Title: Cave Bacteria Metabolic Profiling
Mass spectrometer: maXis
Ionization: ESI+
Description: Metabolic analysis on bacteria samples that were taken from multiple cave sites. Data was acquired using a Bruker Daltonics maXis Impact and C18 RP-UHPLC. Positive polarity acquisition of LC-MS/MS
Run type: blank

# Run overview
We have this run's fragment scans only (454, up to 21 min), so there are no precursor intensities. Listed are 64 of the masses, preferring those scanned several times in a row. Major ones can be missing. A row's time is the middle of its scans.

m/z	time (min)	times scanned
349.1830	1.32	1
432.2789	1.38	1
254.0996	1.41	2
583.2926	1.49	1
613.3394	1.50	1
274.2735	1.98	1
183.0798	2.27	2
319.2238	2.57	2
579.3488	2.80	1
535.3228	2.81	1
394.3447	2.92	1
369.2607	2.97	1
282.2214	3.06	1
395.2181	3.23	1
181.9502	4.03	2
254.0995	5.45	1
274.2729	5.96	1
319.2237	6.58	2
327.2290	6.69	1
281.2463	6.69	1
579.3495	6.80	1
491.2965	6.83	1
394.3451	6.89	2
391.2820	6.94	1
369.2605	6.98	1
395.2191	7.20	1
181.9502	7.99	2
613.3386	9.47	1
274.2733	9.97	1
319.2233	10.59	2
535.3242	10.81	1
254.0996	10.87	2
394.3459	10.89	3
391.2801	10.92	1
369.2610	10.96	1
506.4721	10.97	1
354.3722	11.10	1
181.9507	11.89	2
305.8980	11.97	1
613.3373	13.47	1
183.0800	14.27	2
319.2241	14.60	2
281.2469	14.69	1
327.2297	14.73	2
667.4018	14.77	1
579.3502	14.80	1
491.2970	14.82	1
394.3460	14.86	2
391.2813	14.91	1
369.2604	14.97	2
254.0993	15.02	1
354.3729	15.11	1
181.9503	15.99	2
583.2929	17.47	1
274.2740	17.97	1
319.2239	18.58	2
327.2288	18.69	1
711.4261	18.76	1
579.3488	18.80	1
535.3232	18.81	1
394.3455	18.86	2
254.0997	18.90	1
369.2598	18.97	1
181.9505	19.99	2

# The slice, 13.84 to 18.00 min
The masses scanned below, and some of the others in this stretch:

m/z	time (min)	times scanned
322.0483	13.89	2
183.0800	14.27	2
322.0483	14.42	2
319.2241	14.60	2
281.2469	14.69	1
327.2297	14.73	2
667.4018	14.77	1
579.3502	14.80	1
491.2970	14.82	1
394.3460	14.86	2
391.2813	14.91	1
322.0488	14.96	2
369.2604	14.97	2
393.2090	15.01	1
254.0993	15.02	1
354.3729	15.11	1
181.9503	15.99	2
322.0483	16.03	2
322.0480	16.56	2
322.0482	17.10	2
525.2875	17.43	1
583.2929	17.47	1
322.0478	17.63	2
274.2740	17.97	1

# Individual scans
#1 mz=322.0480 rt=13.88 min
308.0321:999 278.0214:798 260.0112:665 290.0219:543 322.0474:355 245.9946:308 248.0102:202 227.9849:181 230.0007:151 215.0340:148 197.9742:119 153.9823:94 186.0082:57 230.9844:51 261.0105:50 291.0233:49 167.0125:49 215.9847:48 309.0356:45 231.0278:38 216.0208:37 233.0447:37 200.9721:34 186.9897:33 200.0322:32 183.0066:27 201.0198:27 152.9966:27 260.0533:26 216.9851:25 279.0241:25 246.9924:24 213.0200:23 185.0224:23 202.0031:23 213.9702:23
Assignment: Losses from the precursor: CH4O to 290.0219. Formula candidates: C13H12N3O5S+, score 0.49.

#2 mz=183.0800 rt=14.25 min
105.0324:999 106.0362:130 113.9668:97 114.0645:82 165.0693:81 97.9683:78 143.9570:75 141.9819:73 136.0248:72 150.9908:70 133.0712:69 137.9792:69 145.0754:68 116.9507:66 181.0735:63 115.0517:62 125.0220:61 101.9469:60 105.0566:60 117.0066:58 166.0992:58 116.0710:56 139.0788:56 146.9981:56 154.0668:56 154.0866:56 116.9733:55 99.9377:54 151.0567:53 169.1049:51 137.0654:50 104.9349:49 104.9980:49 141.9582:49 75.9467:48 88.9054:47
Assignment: Tentatively Benzophenone, O=C(c1ccccc1)c1ccccc1 (C13H10O, [M+H]+). (p = 0.58).
Possible structures for C13H10O [M+H]+ (probability):
  Benzophenone, O=C(c1ccccc1)c1ccccc1 0.58
  Atractylodin, CC=CC#CC#CC=Cc1ccco1 0.10
  Fluorenol, OC1c2ccccc2-c2ccccc21 0.04
  something else 0.28
Peaks:
  105.0324 = C7H5O+ loss of C6H6
  165.0693 = C13H9+ loss of H2O

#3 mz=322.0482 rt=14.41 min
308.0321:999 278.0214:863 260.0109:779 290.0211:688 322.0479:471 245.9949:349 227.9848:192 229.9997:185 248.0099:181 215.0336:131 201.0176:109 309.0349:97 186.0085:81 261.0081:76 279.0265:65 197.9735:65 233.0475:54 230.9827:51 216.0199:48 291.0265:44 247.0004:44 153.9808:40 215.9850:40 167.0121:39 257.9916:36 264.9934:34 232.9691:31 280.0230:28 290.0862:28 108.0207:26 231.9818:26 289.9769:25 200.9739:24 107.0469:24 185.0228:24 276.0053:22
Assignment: Losses from the precursor: CH4O to 290.0211. Formula candidates: C14H13NO6P+, score 0.32; C15H13ClNO5+, score 0.19.

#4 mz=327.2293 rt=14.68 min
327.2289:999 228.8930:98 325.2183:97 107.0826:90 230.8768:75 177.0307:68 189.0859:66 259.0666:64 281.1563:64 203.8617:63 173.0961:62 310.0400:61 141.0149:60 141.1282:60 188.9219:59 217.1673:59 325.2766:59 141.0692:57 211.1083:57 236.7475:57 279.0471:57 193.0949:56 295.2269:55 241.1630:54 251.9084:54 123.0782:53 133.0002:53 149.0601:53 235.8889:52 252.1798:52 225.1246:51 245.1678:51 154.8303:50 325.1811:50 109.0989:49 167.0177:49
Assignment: Composition C20H32NaO2+; not identified further. This ion alone may not settle the call.

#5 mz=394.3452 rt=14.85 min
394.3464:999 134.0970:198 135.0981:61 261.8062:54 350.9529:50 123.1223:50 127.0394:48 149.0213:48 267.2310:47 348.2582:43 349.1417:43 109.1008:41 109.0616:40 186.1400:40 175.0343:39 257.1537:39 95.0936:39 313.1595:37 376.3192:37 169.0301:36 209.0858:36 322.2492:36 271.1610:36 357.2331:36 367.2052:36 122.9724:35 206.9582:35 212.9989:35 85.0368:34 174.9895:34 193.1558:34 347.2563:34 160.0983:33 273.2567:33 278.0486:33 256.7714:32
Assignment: Tentative composition C28H44N+. This scan alone may not settle the call.

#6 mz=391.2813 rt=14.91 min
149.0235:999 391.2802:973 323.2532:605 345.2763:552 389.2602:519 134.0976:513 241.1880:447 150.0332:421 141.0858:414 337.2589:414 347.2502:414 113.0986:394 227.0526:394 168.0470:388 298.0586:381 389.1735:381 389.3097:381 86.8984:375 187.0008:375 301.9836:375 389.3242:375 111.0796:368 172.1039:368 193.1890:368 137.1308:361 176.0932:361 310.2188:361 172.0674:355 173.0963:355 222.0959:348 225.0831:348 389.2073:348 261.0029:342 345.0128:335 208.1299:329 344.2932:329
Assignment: Tentative composition C24H39O4+. This scan alone may not settle the call. Much of the strong signal is not assigned to this ion.

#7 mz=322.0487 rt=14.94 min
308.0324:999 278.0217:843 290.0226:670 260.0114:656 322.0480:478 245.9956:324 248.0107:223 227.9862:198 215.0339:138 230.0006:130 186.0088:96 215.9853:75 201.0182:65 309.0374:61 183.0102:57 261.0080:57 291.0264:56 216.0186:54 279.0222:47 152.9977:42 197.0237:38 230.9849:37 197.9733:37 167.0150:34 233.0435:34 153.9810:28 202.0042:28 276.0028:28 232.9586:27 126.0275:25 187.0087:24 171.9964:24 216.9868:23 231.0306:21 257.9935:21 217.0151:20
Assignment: Losses from the precursor: CH4O to 290.0226. Formula candidates: C13H12N3O5S+, score 0.63. If right, neutral C13H11N3O5S, [M+H]+. If C13H12N3O5S+: assigned product ions: 308.0324 C12H10N3O5S+, 290.0226 C12H8N3O4S+, 278.0217 C11H8N3O4S+, 260.0114 C11H6N3O3S+, 248.0107 C10H6N3O3S+, 215.0339 C12H7O4+, 183.0102 C8H7O3S+, 152.9977 C2H5N2O4S+.

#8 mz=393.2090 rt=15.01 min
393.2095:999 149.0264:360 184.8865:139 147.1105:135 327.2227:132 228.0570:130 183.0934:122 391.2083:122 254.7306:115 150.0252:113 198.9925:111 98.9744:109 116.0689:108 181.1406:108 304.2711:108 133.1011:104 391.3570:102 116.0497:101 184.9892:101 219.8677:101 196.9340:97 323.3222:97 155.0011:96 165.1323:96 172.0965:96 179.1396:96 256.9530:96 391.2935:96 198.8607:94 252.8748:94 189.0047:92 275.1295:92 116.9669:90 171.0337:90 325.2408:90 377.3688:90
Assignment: By mass alone: 116.0689 C5H10NO2+.

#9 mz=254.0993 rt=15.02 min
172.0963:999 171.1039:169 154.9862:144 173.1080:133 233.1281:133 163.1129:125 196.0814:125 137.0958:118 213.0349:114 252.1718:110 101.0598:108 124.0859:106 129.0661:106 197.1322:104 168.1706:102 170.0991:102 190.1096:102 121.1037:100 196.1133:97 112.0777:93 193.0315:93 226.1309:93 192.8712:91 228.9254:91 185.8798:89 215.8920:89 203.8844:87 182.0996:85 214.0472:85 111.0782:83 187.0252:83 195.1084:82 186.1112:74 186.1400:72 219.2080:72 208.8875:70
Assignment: By mass alone: 112.0777 C6H10NO+. Formula candidates: C12H16NO5+, score 0.09.

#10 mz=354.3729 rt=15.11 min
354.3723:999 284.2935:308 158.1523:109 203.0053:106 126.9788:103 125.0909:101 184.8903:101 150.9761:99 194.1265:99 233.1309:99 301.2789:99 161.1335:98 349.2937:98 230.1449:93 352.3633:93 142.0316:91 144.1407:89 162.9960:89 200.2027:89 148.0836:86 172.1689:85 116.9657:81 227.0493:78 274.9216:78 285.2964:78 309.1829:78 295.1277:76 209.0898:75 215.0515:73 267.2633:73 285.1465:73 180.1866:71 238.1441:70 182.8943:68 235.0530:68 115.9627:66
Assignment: Tentative composition C23H48NO+.

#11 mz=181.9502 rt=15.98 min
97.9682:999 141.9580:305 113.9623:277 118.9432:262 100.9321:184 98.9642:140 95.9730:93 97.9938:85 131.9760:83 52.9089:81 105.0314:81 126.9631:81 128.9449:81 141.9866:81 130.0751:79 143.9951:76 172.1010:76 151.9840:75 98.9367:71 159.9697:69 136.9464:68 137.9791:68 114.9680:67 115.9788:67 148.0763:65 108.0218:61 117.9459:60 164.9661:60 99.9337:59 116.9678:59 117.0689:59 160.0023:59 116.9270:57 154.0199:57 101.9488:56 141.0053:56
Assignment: Reads as inorganic or metal-containing ion. This scan alone may not settle the call. (p = 0.78)

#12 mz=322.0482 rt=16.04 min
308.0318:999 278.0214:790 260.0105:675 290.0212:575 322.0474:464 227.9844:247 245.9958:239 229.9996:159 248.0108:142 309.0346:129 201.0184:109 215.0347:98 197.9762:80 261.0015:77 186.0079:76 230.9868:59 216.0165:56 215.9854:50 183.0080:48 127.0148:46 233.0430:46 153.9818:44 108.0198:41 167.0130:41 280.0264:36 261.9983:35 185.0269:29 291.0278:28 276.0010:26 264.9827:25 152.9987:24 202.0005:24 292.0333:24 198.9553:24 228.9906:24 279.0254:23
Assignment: Losses from the precursor: CH4O to 290.0212. Formula candidates: C13H12N3O5S+, score 0.46.

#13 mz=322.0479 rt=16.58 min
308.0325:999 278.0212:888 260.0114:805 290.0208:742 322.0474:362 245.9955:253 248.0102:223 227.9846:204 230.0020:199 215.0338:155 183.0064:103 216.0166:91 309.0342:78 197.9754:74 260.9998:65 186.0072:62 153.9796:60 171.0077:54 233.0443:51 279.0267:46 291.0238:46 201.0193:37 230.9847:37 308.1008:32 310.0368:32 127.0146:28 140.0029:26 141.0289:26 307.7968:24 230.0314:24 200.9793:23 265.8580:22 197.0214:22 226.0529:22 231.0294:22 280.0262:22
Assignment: Losses from the precursor: CH4O to 290.0208. Formula candidates: C13H12N3O5S+, score 0.51. If right, neutral C13H11N3O5S, [M+H]+. If C13H12N3O5S+: assigned product ions: 308.0325 C12H10N3O5S+, 290.0208 C12H8N3O4S+, 278.0212 C11H8N3O4S+, 260.0114 C11H6N3O3S+, 248.0102 C10H6N3O3S+, 233.0443 C12H9O5+, 215.0338 C12H7O4+, 153.9796 C2H4NO5S+.

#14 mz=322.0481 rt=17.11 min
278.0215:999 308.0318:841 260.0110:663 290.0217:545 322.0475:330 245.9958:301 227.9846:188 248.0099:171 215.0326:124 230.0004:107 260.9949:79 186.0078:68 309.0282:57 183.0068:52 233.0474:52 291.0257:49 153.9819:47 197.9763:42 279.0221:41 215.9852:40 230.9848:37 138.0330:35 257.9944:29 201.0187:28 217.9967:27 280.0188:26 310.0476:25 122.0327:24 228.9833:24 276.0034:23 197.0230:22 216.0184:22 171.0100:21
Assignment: Losses from the precursor: CH4O to 290.0217. Formula candidates: C13H12N3O5S+, score 0.43.

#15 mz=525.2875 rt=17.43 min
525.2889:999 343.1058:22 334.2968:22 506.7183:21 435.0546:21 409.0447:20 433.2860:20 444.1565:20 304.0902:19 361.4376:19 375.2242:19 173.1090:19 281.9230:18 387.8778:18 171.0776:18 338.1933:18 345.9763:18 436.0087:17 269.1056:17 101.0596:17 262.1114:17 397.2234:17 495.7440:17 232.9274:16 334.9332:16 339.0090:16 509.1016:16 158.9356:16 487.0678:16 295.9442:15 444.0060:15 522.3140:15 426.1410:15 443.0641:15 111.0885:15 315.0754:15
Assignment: Tentative composition C22H46NaO12+. This ion alone may not settle the call.

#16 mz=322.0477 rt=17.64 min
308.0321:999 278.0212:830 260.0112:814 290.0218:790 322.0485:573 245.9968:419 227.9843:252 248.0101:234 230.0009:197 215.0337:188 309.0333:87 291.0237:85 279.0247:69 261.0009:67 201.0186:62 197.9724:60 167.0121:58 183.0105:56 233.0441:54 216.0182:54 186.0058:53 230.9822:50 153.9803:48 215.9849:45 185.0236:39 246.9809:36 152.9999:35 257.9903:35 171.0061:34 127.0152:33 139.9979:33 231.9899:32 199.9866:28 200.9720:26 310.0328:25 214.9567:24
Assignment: Losses from the precursor: CH4O to 290.0218. Formula candidates: C13H12N3O5S+, score 0.18.

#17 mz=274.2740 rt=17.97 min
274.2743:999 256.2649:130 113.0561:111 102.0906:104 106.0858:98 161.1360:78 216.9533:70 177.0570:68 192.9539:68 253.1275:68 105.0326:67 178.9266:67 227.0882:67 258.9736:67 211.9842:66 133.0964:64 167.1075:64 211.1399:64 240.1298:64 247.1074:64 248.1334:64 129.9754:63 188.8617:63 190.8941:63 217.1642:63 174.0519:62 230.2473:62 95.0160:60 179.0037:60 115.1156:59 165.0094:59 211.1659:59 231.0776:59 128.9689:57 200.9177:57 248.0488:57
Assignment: Tentative composition C16H36NO2+.

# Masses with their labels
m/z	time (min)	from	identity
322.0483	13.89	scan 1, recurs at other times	unknown (perhaps background, or a peak's tail)
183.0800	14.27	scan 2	tentatively Benzophenone, C13H10O [M+H]+, usually a lab contaminant
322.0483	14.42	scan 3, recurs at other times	unknown (perhaps background, or a peak's tail)
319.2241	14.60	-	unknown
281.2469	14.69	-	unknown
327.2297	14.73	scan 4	probably C20H32NaO2+
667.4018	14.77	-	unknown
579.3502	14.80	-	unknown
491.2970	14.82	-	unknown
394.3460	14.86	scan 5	tentatively C28H44N+
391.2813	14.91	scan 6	tentatively C24H39O4+ (the spectrum may be mixed)
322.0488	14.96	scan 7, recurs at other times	unknown (perhaps background, or a peak's tail)
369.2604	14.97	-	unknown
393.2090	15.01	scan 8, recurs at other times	unknown (perhaps background, or a peak's tail)
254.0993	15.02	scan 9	unknown
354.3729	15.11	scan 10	tentatively C23H48NO+
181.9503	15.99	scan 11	probably an inorganic or metal-containing ion
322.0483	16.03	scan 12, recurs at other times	unknown (perhaps background, or a peak's tail)
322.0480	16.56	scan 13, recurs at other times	unknown (perhaps background, or a peak's tail)
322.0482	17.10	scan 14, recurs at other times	unknown (perhaps background, or a peak's tail)
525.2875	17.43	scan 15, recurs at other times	tentatively C22H46NaO12+ (perhaps background, or a peak's tail)
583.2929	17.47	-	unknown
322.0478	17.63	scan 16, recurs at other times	unknown (perhaps background, or a peak's tail)
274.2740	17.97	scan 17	tentatively C16H36NO2+